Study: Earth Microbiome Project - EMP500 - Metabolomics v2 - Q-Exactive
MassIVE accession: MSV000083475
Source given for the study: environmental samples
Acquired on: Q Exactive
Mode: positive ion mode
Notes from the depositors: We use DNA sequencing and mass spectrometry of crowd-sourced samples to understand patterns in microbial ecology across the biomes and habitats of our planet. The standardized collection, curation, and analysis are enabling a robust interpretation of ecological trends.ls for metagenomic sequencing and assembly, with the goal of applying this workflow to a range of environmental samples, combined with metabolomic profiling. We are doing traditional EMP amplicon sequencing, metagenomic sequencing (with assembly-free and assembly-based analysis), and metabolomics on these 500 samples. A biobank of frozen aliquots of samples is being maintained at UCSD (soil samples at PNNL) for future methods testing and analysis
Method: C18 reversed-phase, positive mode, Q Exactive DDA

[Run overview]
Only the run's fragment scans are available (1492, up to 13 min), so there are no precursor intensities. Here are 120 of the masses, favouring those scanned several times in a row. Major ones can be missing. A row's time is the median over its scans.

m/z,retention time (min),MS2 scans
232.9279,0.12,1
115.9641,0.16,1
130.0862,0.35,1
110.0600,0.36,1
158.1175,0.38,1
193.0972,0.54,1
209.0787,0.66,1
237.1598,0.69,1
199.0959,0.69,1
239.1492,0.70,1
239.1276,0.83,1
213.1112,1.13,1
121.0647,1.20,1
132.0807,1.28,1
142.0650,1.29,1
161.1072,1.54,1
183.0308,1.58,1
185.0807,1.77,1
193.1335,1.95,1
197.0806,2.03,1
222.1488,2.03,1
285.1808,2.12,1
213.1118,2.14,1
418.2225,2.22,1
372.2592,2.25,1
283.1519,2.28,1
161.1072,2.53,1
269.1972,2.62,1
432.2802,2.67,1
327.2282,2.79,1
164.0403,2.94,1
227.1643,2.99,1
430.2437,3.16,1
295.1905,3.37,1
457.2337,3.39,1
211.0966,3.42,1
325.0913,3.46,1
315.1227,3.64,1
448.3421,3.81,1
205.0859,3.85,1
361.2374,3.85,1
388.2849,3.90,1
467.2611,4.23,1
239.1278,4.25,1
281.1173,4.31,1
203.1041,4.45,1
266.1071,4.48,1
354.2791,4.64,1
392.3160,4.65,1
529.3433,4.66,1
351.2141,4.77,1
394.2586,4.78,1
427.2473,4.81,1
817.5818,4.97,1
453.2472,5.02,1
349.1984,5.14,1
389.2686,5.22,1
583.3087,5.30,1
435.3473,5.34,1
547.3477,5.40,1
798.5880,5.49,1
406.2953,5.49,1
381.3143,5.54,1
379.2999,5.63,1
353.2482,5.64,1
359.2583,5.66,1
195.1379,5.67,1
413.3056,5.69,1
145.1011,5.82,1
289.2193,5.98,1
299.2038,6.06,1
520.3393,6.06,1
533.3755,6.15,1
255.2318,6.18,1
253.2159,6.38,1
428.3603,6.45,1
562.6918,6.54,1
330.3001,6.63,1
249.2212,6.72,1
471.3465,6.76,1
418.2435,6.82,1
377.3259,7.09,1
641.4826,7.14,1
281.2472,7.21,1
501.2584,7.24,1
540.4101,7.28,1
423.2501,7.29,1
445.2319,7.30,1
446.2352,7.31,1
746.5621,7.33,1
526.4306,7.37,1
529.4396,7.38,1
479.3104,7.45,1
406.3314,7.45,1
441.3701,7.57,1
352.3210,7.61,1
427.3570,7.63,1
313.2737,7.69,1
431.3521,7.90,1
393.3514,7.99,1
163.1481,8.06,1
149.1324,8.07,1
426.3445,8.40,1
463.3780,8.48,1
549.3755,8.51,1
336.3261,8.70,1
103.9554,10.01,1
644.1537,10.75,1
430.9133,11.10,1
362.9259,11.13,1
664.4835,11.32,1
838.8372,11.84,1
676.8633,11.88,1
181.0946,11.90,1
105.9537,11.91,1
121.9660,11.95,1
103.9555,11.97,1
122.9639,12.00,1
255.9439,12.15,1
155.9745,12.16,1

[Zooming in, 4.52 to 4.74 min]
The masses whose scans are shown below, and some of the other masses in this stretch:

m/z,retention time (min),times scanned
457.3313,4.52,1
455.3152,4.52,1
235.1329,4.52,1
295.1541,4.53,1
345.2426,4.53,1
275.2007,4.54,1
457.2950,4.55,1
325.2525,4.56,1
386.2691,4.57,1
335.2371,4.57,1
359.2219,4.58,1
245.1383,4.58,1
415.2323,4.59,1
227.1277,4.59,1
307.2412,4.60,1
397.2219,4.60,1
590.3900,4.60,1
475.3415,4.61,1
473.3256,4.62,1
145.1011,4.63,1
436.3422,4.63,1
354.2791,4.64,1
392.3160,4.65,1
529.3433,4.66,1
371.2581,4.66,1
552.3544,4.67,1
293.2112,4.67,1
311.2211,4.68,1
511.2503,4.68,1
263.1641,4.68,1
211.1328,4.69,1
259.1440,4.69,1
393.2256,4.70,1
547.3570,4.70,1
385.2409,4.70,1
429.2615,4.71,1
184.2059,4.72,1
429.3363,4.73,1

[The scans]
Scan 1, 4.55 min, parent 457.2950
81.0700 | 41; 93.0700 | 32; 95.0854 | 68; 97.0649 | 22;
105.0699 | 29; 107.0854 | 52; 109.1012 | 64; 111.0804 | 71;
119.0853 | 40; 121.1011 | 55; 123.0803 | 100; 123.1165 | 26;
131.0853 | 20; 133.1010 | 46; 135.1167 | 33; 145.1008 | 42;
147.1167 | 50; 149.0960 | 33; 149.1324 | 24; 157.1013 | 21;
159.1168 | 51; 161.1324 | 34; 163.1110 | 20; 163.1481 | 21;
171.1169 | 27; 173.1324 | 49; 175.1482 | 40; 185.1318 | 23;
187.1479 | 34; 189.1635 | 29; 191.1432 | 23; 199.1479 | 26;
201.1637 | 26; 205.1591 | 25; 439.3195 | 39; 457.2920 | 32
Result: Best ion formula, uncertain: C28H41O5+. Confidence 0.84.
Annotated peaks: 457.2920 = C28H41O5+ (precursor); 205.1591 = C14H21O+; 201.1637 = C15H21+; 199.1479 = C15H19+; 191.1432 = C13H19O+; 189.1635 = C14H21+; 187.1479 = C14H19+; 185.1318 = C14H17+; 175.1482 = C13H19+; 173.1324 = C13H17+; 171.1169 = C13H15+; 163.1481 = C12H19+; 163.1110 = C11H15O+; 161.1324 = C12H17+; 159.1168 = C12H15+; 157.1013 = C12H13+; 149.1324 = C11H17+; 149.0960 = C10H13O+; 135.1167 = C10H15+; 131.0853 = C10H11+; 123.1165 = C9H15+; 123.0803 = C8H11O+; 119.0853 = C9H11+; 111.0804 = C7H11O+; 109.1012 = C8H13+; 107.0854 = C8H11+; 105.0699 = C8H9+; 97.0649 = C6H9O+; 95.0854 = C7H11+; 93.0700 = C7H9+; 81.0700 = C6H9+

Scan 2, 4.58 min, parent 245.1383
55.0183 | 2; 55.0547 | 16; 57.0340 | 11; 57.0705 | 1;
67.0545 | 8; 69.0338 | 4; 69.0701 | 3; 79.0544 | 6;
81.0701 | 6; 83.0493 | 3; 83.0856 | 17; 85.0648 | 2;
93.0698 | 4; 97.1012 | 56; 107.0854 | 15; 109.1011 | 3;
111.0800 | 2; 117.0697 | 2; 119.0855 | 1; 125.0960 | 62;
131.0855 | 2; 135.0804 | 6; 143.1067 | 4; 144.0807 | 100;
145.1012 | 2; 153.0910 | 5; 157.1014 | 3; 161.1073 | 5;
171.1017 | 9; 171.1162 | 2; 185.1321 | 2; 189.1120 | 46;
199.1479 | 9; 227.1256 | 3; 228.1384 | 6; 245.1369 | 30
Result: Ion formula C12H21O5+; adduct and structure open. Confidence 1.00.
Annotated peaks: 245.1369 = C12H21O5+ (precursor); 189.1120 = C9H17O4+; 171.1017 = C9H15O3+; 153.0910 = C9H13O2+; 143.1067 = C8H15O2+; 135.0804 = C9H11O+; 125.0960 = C8H13O+; 107.0854 = C8H11+; 97.1012 = C7H13+; 93.0698 = C7H9+; 83.0856 = C6H11+; 81.0701 = C6H9+; 79.0544 = C6H7+; 67.0545 = C5H7+; 57.0340 = C3H5O+; 55.0547 = C4H7+

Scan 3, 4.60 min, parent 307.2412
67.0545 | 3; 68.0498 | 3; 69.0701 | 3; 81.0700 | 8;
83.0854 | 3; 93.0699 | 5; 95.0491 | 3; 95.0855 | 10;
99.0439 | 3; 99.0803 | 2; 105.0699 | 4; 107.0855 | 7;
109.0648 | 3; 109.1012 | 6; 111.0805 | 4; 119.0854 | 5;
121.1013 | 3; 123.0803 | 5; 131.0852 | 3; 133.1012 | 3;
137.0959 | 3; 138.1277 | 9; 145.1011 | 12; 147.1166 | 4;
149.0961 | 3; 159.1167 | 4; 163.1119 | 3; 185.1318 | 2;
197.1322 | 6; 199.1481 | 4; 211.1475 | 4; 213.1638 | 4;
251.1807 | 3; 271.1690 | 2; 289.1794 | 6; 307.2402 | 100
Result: Best ion formula, uncertain: C23H31+. May be an in-source fragment. Confidence 0.66.
Annotated peaks: 307.2402 = C23H31+ (precursor); 213.1638 = C16H21+; 211.1475 = C16H19+; 199.1481 = C15H19+; 197.1322 = C15H17+; 185.1318 = C14H17+; 159.1167 = C12H15+; 131.0852 = C10H11+; 119.0854 = C9H11+; 109.1012 = C8H13+; 107.0855 = C8H11+; 105.0699 = C8H9+; 95.0855 = C7H11+; 93.0699 = C7H9+; 83.0854 = C6H11+; 81.0700 = C6H9+; 69.0701 = C5H9+; 67.0545 = C5H7+

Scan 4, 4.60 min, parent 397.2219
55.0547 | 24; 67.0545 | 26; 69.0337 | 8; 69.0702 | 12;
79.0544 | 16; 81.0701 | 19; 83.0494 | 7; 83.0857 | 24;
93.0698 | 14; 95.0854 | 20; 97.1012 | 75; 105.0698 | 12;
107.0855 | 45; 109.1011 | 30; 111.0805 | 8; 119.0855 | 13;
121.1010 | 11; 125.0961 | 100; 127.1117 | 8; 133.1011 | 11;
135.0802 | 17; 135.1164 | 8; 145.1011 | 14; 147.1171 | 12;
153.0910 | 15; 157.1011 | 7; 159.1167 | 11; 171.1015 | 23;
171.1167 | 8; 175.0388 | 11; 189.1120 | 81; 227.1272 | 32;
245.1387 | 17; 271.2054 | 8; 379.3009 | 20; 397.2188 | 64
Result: Ranked ion formulas (unconfirmed): C21H33O7+, score 0.82. Under C21H33O7+: fragment formulas: 271.2054 C19H27O+, 245.1387 C12H21O5+, 227.1272 C12H19O4+, 189.1120 C9H17O4+, 175.0388 C10H7O3+, 171.1167 C13H15+, 171.1015 C9H15O3+, 159.1167 C12H15+, 157.1011 C12H13+, 153.0910 C9H13O2+, 135.1164 C10H15+, 135.0802 C9H11O+, 127.1117 C8H15O+, 125.0961 C8H13O+, 119.0855 C9H11+, 111.0805 C7H11O+, 109.1011 C8H13+, 107.0855 C8H11+, 105.0698 C8H9+, 97.1012 C7H13+, 95.0854 C7H11+, 93.0698 C7H9+, 83.0857 C6H11+, 83.0494 C5H7O+, 81.0701 C6H9+, 79.0544 C6H7+, 69.0702 C5H9+, 69.0337 C4H5O+, 67.0545 C5H7+, 55.0547 C4H7+. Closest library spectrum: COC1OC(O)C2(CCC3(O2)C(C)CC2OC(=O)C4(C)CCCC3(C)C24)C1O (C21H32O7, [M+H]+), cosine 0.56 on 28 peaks; too weak to name it.

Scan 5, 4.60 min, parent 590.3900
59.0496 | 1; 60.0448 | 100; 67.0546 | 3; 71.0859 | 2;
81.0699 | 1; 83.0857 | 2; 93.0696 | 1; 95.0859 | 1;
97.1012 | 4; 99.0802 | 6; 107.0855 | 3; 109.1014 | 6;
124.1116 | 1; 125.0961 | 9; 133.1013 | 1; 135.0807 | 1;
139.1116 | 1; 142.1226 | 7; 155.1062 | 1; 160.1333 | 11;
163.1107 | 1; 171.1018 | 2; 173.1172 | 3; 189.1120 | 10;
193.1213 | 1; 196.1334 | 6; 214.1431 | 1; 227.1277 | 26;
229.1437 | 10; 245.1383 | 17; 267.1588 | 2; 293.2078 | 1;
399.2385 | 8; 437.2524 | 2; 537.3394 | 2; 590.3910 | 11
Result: Ranked ion formulas (unconfirmed): C30H56NO10+, score 0.80. Under C30H56NO10+: assigned product ions: 399.2385 C21H35O7+, 245.1383 C12H21O5+, 229.1437 C12H21O4+, 227.1277 C12H19O4+, 196.1334 C11H18NO2+, 189.1120 C9H17O4+, 160.1333 C8H18NO2+, 125.0961 C8H13O+, 109.1014 C8H13+, 99.0802 C6H11O+, 97.1012 C7H13+. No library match.

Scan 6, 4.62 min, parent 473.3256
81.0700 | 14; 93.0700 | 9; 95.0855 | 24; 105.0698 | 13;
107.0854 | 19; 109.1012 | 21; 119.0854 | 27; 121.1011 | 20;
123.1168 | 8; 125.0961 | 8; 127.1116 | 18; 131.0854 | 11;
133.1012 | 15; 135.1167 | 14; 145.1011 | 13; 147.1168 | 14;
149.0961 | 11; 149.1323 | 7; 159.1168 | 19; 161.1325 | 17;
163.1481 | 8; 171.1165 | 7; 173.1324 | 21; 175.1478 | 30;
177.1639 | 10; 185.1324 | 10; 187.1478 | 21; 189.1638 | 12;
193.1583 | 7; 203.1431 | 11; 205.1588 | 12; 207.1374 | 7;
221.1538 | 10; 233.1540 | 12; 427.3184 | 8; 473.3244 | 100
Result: Low-mass fragments fit 173.1324 C13H17+, 171.1165 C13H15+, 163.1481 C12H19+, 161.1325 C12H17+, 159.1168 C12H15+, 149.1323 C11H17+, 149.0961 C10H13O+, 135.1167 C10H15+, 131.0854 C10H11+, 127.1116 C8H15O+, 125.0961 C8H13O+, 123.1168 C9H15+, 119.0854 C9H11+, 109.1012 C8H13+, 107.0854 C8H11+, 105.0698 C8H9+, 95.0855 C7H11+, 93.0700 C7H9+, 81.0700 C6H9+. No formula scored well. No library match.

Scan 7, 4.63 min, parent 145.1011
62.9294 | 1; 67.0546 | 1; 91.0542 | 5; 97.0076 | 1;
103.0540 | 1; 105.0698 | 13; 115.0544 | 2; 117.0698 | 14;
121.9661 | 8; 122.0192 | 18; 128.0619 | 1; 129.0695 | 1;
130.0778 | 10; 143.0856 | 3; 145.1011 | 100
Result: Ion formula C11H13+; adduct and structure open. May be an in-source fragment. Confidence 1.00.
Annotated peaks: 130.0778 = C10H10+•; 129.0695 = C10H9+; 117.0698 = C9H9+; 115.0544 = C9H7+; 105.0698 = C8H9+; 91.0542 = C7H7+; 67.0546 = C5H7+

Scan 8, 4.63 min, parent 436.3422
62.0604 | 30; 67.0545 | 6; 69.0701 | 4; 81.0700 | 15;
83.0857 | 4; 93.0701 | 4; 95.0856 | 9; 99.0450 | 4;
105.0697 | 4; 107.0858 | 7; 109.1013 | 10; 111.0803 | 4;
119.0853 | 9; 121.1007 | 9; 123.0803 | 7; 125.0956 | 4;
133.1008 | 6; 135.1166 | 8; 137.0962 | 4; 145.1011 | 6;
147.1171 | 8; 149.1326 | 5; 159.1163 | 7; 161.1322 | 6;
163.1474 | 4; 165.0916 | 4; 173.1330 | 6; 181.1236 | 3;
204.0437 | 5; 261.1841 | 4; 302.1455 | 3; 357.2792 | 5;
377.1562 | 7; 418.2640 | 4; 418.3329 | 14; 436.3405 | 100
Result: C26H46NO4+; most likely C26H45NO4 as [M+H]+. No structure assigned. Confidence 0.92.
Candidates for C26H45NO4 [M+H]+, with the chance of each: CC(CCC(=O)O)C1CCC2C3C(O)CC4CC(NCCO)CCC4(C)C3CCC12C (in silico) (0.14); CC(CCC(=O)OCCN)C1CCC2C3CC(O)C4CC(O)CCC4(C)C3CCC12C (0.03); not listed (0.83)
Annotated peaks: 436.3405 = C26H46NO4+ (precursor); 357.2792 = C24H37O2+; 261.1841 = C17H25O2+; 173.1330 = C13H17+; 165.0916 = C10H13O2+; 163.1474 = C12H19+; 161.1322 = C12H17+; 159.1163 = C12H15+; 149.1326 = C11H17+; 137.0962 = C9H13O+; 135.1166 = C10H15+; 125.0956 = C8H13O+; 123.0803 = C8H11O+; 119.0853 = C9H11+; 111.0803 = C7H11O+; 109.1013 = C8H13+; 107.0858 = C8H11+; 105.0697 = C8H9+; 99.0450 = C5H7O2+; 95.0856 = C7H11+; 93.0701 = C7H9+; 83.0857 = C6H11+; 81.0700 = C6H9+; 69.0701 = C5H9+; 67.0545 = C5H7+; 62.0604 = C2H8NO+

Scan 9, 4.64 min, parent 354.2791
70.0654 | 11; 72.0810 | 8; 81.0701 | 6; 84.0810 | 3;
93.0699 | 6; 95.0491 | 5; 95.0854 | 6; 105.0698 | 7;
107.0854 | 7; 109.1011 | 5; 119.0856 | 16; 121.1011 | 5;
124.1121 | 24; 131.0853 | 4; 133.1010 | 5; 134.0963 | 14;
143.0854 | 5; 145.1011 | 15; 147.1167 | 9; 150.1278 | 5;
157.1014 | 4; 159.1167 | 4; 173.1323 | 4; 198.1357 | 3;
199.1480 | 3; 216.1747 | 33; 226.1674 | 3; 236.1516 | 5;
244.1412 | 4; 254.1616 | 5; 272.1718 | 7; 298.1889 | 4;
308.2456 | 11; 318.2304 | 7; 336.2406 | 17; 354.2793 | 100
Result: Low-mass fragments fit 173.1323 C13H17+, 159.1167 C12H15+, 157.1014 C12H13+, 150.1278 C10H16N+, 143.0854 C11H11+, 134.0963 C9H12N+, 131.0853 C10H11+, 124.1121 C8H14N+, 119.0856 C9H11+, 109.1011 C8H13+, 107.0854 C8H11+, 105.0698 C8H9+, 95.0854 C7H11+, 95.0491 C6H7O+, 93.0699 C7H9+, 84.0810 C5H10N+, 81.0701 C6H9+, 72.0810 C4H10N+, 70.0654 C4H8N+. Possible markers: 70.0654 (proline immonium). No formula scored well. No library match.

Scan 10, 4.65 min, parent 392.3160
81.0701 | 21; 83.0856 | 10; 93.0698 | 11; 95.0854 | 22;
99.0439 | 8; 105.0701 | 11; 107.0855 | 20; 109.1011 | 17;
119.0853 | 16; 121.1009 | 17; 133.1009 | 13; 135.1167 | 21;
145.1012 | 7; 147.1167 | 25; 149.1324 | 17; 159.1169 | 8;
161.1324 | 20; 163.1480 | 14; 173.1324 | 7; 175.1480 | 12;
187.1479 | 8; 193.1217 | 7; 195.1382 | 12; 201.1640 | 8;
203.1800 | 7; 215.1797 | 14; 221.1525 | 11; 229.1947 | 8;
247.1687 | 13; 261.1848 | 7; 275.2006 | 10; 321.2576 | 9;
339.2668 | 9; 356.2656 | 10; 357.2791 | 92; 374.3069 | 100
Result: Ion formula C24H42NO3+; adduct and structure open. Confidence 1.00. Likely class: Steroids and steroid derivatives.
Annotated peaks: 357.2791 = C24H37O2+; 321.2576 = C24H33+; 275.2006 = C18H27O2+; 261.1848 = C17H25O2+; 247.1687 = C16H23O2+; 229.1947 = C17H25+; 215.1797 = C16H23+; 203.1800 = C15H23+; 201.1640 = C15H21+; 195.1382 = C12H19O2+; 193.1217 = C12H17O2+; 187.1479 = C14H19+; 175.1480 = C13H19+; 173.1324 = C13H17+; 163.1480 = C12H19+; 161.1324 = C12H17+; 159.1169 = C12H15+; 149.1324 = C11H17+; 135.1167 = C10H15+; 119.0853 = C9H11+; 109.1011 = C8H13+; 107.0855 = C8H11+; 105.0701 = C8H9+; 99.0439 = C5H7O2+; 95.0854 = C7H11+; 93.0698 = C7H9+; 83.0856 = C6H11+; 81.0701 = C6H9+

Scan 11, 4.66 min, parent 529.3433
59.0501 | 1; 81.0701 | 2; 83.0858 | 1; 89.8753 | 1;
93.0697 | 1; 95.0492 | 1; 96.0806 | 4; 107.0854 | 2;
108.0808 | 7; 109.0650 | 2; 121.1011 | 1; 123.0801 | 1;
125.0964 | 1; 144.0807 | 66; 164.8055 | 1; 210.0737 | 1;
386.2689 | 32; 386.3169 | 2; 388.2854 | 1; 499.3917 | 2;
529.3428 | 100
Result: Low-mass fragments fit 144.0807 C10H10N+, 108.0808 C7H10N+, 96.0806 C6H10N+. Ranked ion formulas (unconfirmed): C34H45N2O3+, score 0.10. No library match.

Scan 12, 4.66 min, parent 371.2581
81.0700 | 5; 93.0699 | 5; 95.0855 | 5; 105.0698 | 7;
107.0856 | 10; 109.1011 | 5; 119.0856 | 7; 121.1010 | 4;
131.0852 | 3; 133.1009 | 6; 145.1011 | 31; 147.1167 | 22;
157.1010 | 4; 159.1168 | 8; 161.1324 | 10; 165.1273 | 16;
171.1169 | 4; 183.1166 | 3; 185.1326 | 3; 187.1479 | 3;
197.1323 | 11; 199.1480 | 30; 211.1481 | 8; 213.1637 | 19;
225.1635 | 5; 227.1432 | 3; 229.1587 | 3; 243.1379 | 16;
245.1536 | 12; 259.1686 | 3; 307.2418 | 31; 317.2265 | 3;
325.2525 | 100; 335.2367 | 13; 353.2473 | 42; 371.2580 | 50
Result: Best ion formula, uncertain: C24H35O3+. This scan alone may not settle the call. Confidence 0.78.
Annotated peaks: 371.2580 = C24H35O3+ (precursor); 353.2473 = C24H33O2+; 335.2367 = C24H31O+; 325.2525 = C23H33O+; 307.2418 = C23H31+; 245.1536 = C16H21O2+; 243.1379 = C16H19O2+; 225.1635 = C17H21+; 213.1637 = C16H21+; 211.1481 = C16H19+; 199.1480 = C15H19+; 197.1323 = C15H17+; 165.1273 = C11H17O+; 161.1324 = C12H17+; 159.1168 = C12H15+; 119.0856 = C9H11+; 109.1011 = C8H13+; 107.0856 = C8H11+; 105.0698 = C8H9+; 95.0855 = C7H11+; 93.0699 = C7H9+; 81.0700 = C6H9+

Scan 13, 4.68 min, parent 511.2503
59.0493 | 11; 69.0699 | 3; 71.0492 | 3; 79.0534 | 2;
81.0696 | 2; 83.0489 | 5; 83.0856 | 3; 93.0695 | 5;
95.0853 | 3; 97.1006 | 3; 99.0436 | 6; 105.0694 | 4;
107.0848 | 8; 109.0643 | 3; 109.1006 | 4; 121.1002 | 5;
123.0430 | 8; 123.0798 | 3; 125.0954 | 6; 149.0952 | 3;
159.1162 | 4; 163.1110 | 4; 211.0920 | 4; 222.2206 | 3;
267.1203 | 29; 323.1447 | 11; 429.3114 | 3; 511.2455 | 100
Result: Low-mass fragments fit 109.0643 C7H9O+, 105.0694 C8H9+, 99.0436 C5H7O2+, 97.1006 C7H13+, 95.0853 C7H11+, 93.0695 C7H9+, 83.0856 C6H11+, 83.0489 C5H7O+, 81.0696 C6H9+, 71.0492 C4H7O+, 69.0699 C5H9+, 59.0493 C3H7O+. No formula scored well. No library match.

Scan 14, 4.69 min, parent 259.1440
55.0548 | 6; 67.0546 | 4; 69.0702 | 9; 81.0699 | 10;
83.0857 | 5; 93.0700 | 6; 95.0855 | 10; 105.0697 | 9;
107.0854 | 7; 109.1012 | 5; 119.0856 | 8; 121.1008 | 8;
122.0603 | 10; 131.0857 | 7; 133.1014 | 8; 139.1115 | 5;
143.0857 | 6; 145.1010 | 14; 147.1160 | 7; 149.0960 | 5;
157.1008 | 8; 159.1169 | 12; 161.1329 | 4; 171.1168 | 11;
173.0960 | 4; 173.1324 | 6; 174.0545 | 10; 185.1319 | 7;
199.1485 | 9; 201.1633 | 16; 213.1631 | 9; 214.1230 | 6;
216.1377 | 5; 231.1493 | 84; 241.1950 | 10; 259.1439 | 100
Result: Best ion formula, uncertain: C15H19N2O2+. Confidence 0.69.
Annotated peaks: 259.1439 = C15H19N2O2+ (precursor); 231.1493 = C14H19N2O+; 216.1377 = C14H18NO+; 214.1230 = C14H16NO+; 185.1319 = C14H17+; 174.0545 = C10H8NO2+; 173.1324 = C13H17+; 173.0960 = C12H13O+; 171.1168 = C13H15+; 161.1329 = C12H17+; 159.1169 = C12H15+; 157.1008 = C12H13+; 149.0960 = C10H13O+; 143.0857 = C11H11+; 139.1115 = C9H15O+; 131.0857 = C10H11+; 122.0603 = C7H8NO+; 119.0856 = C9H11+; 109.1012 = C8H13+; 107.0854 = C8H11+; 105.0697 = C8H9+; 95.0855 = C7H11+; 93.0700 = C7H9+; 83.0857 = C6H11+; 81.0699 = C6H9+; 69.0702 = C5H9+; 67.0546 = C5H7+; 55.0548 = C4H7+

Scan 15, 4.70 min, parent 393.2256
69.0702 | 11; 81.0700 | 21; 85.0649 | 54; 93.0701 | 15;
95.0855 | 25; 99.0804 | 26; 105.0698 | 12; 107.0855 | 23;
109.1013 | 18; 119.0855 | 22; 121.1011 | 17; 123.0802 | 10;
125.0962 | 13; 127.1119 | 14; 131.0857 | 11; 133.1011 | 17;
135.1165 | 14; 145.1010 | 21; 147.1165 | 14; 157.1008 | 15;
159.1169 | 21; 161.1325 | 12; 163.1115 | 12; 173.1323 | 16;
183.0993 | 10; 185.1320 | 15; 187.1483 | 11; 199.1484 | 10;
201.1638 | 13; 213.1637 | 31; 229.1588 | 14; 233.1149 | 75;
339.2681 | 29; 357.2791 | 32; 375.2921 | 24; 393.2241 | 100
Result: Low-mass fragments fit 173.1323 C13H17+, 163.1115 C11H15O+, 161.1325 C12H17+, 159.1169 C12H15+, 157.1008 C12H13+, 135.1165 C10H15+, 131.0857 C10H11+, 127.1119 C8H15O+, 125.0962 C8H13O+, 123.0802 C8H11O+, 119.0855 C9H11+, 109.1013 C8H13+, 107.0855 C8H11+, 105.0698 C8H9+, 99.0804 C6H11O+, 95.0855 C7H11+, 93.0701 C7H9+, 85.0649 C5H9O+, 81.0700 C6H9+, 69.0702 C5H9+. No formula scored well. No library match.

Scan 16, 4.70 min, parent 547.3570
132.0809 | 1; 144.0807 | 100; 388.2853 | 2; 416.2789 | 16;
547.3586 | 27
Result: Best ion formula, uncertain: C31H51N2O4S+. Confidence 0.51.
Annotated peaks: 547.3586 = C31H51N2O4S+ (precursor); 416.2789 = C25H38NO4+; 144.0807 = C10H10N+

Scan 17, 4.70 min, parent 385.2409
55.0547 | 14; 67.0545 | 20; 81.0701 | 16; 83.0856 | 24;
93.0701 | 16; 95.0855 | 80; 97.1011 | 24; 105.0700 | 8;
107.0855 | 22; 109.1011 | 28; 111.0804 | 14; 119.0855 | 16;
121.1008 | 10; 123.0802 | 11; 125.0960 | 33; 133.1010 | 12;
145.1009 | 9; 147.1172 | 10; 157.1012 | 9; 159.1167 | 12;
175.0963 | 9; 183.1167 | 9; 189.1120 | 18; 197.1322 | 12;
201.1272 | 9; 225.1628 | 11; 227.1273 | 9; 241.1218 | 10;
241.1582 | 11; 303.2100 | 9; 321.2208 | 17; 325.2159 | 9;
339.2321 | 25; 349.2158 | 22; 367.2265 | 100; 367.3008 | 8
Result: Low-mass fragments fit 159.1167 C12H15+, 157.1012 C12H13+, 125.0960 C8H13O+, 123.0802 C8H11O+, 119.0855 C9H11+, 111.0804 C7H11O+, 109.1011 C8H13+, 107.0855 C8H11+, 105.0700 C8H9+, 97.1011 C7H13+, 95.0855 C7H11+, 93.0701 C7H9+, 83.0856 C6H11+, 81.0701 C6H9+, 67.0545 C5H7+, 55.0547 C4H7+. No formula scored well. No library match.

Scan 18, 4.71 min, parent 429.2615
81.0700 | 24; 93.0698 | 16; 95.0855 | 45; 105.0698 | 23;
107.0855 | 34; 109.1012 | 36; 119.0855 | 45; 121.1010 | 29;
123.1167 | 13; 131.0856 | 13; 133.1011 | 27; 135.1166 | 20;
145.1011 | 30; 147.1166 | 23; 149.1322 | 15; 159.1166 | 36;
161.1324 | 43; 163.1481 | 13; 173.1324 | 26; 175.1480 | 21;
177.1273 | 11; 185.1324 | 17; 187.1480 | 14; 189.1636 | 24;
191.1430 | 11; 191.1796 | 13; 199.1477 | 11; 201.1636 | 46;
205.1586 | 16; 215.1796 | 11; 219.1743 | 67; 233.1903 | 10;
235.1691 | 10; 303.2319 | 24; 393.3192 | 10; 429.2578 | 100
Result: Low-mass fragments fit 173.1324 C13H17+, 163.1481 C12H19+, 161.1324 C12H17+, 159.1166 C12H15+, 149.1322 C11H17+, 135.1166 C10H15+, 131.0856 C10H11+, 123.1167 C9H15+, 119.0855 C9H11+, 109.1012 C8H13+, 107.0855 C8H11+, 105.0698 C8H9+, 95.0855 C7H11+, 93.0698 C7H9+, 81.0700 C6H9+. Ranked ion formulas (unconfirmed): C24H38NaO5+, score 0.17. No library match.

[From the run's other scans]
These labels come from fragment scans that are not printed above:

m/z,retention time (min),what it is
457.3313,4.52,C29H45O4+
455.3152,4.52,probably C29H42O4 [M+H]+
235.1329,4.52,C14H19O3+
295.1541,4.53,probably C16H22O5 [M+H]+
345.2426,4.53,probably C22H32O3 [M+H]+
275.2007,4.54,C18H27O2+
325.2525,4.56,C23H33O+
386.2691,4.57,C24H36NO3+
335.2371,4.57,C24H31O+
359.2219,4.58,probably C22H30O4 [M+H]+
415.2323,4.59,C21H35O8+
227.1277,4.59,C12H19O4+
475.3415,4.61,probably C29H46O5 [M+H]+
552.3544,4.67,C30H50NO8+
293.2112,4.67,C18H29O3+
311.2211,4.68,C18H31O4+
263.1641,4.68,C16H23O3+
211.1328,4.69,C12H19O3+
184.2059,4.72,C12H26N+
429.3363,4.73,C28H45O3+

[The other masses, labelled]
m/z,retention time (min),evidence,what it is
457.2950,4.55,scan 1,tentatively C28H41O5+
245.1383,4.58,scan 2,C12H21O5+
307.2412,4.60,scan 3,tentatively C23H31+
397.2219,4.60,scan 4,no label
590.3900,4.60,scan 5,no label
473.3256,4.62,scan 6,no label
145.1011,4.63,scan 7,C11H13+
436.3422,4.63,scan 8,probably C26H45NO4 [M+H]+
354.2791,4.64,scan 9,no label
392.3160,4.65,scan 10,C24H42NO3+
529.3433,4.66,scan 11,no label
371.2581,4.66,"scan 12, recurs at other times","tentatively C24H35O3+ (perhaps background, or a peak's tail)"
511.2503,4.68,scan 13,no label
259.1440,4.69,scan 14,tentatively C15H19N2O2+
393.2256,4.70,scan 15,no label
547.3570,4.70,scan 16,tentatively C31H51N2O4S+
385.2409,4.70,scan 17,no label
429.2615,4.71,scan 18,no label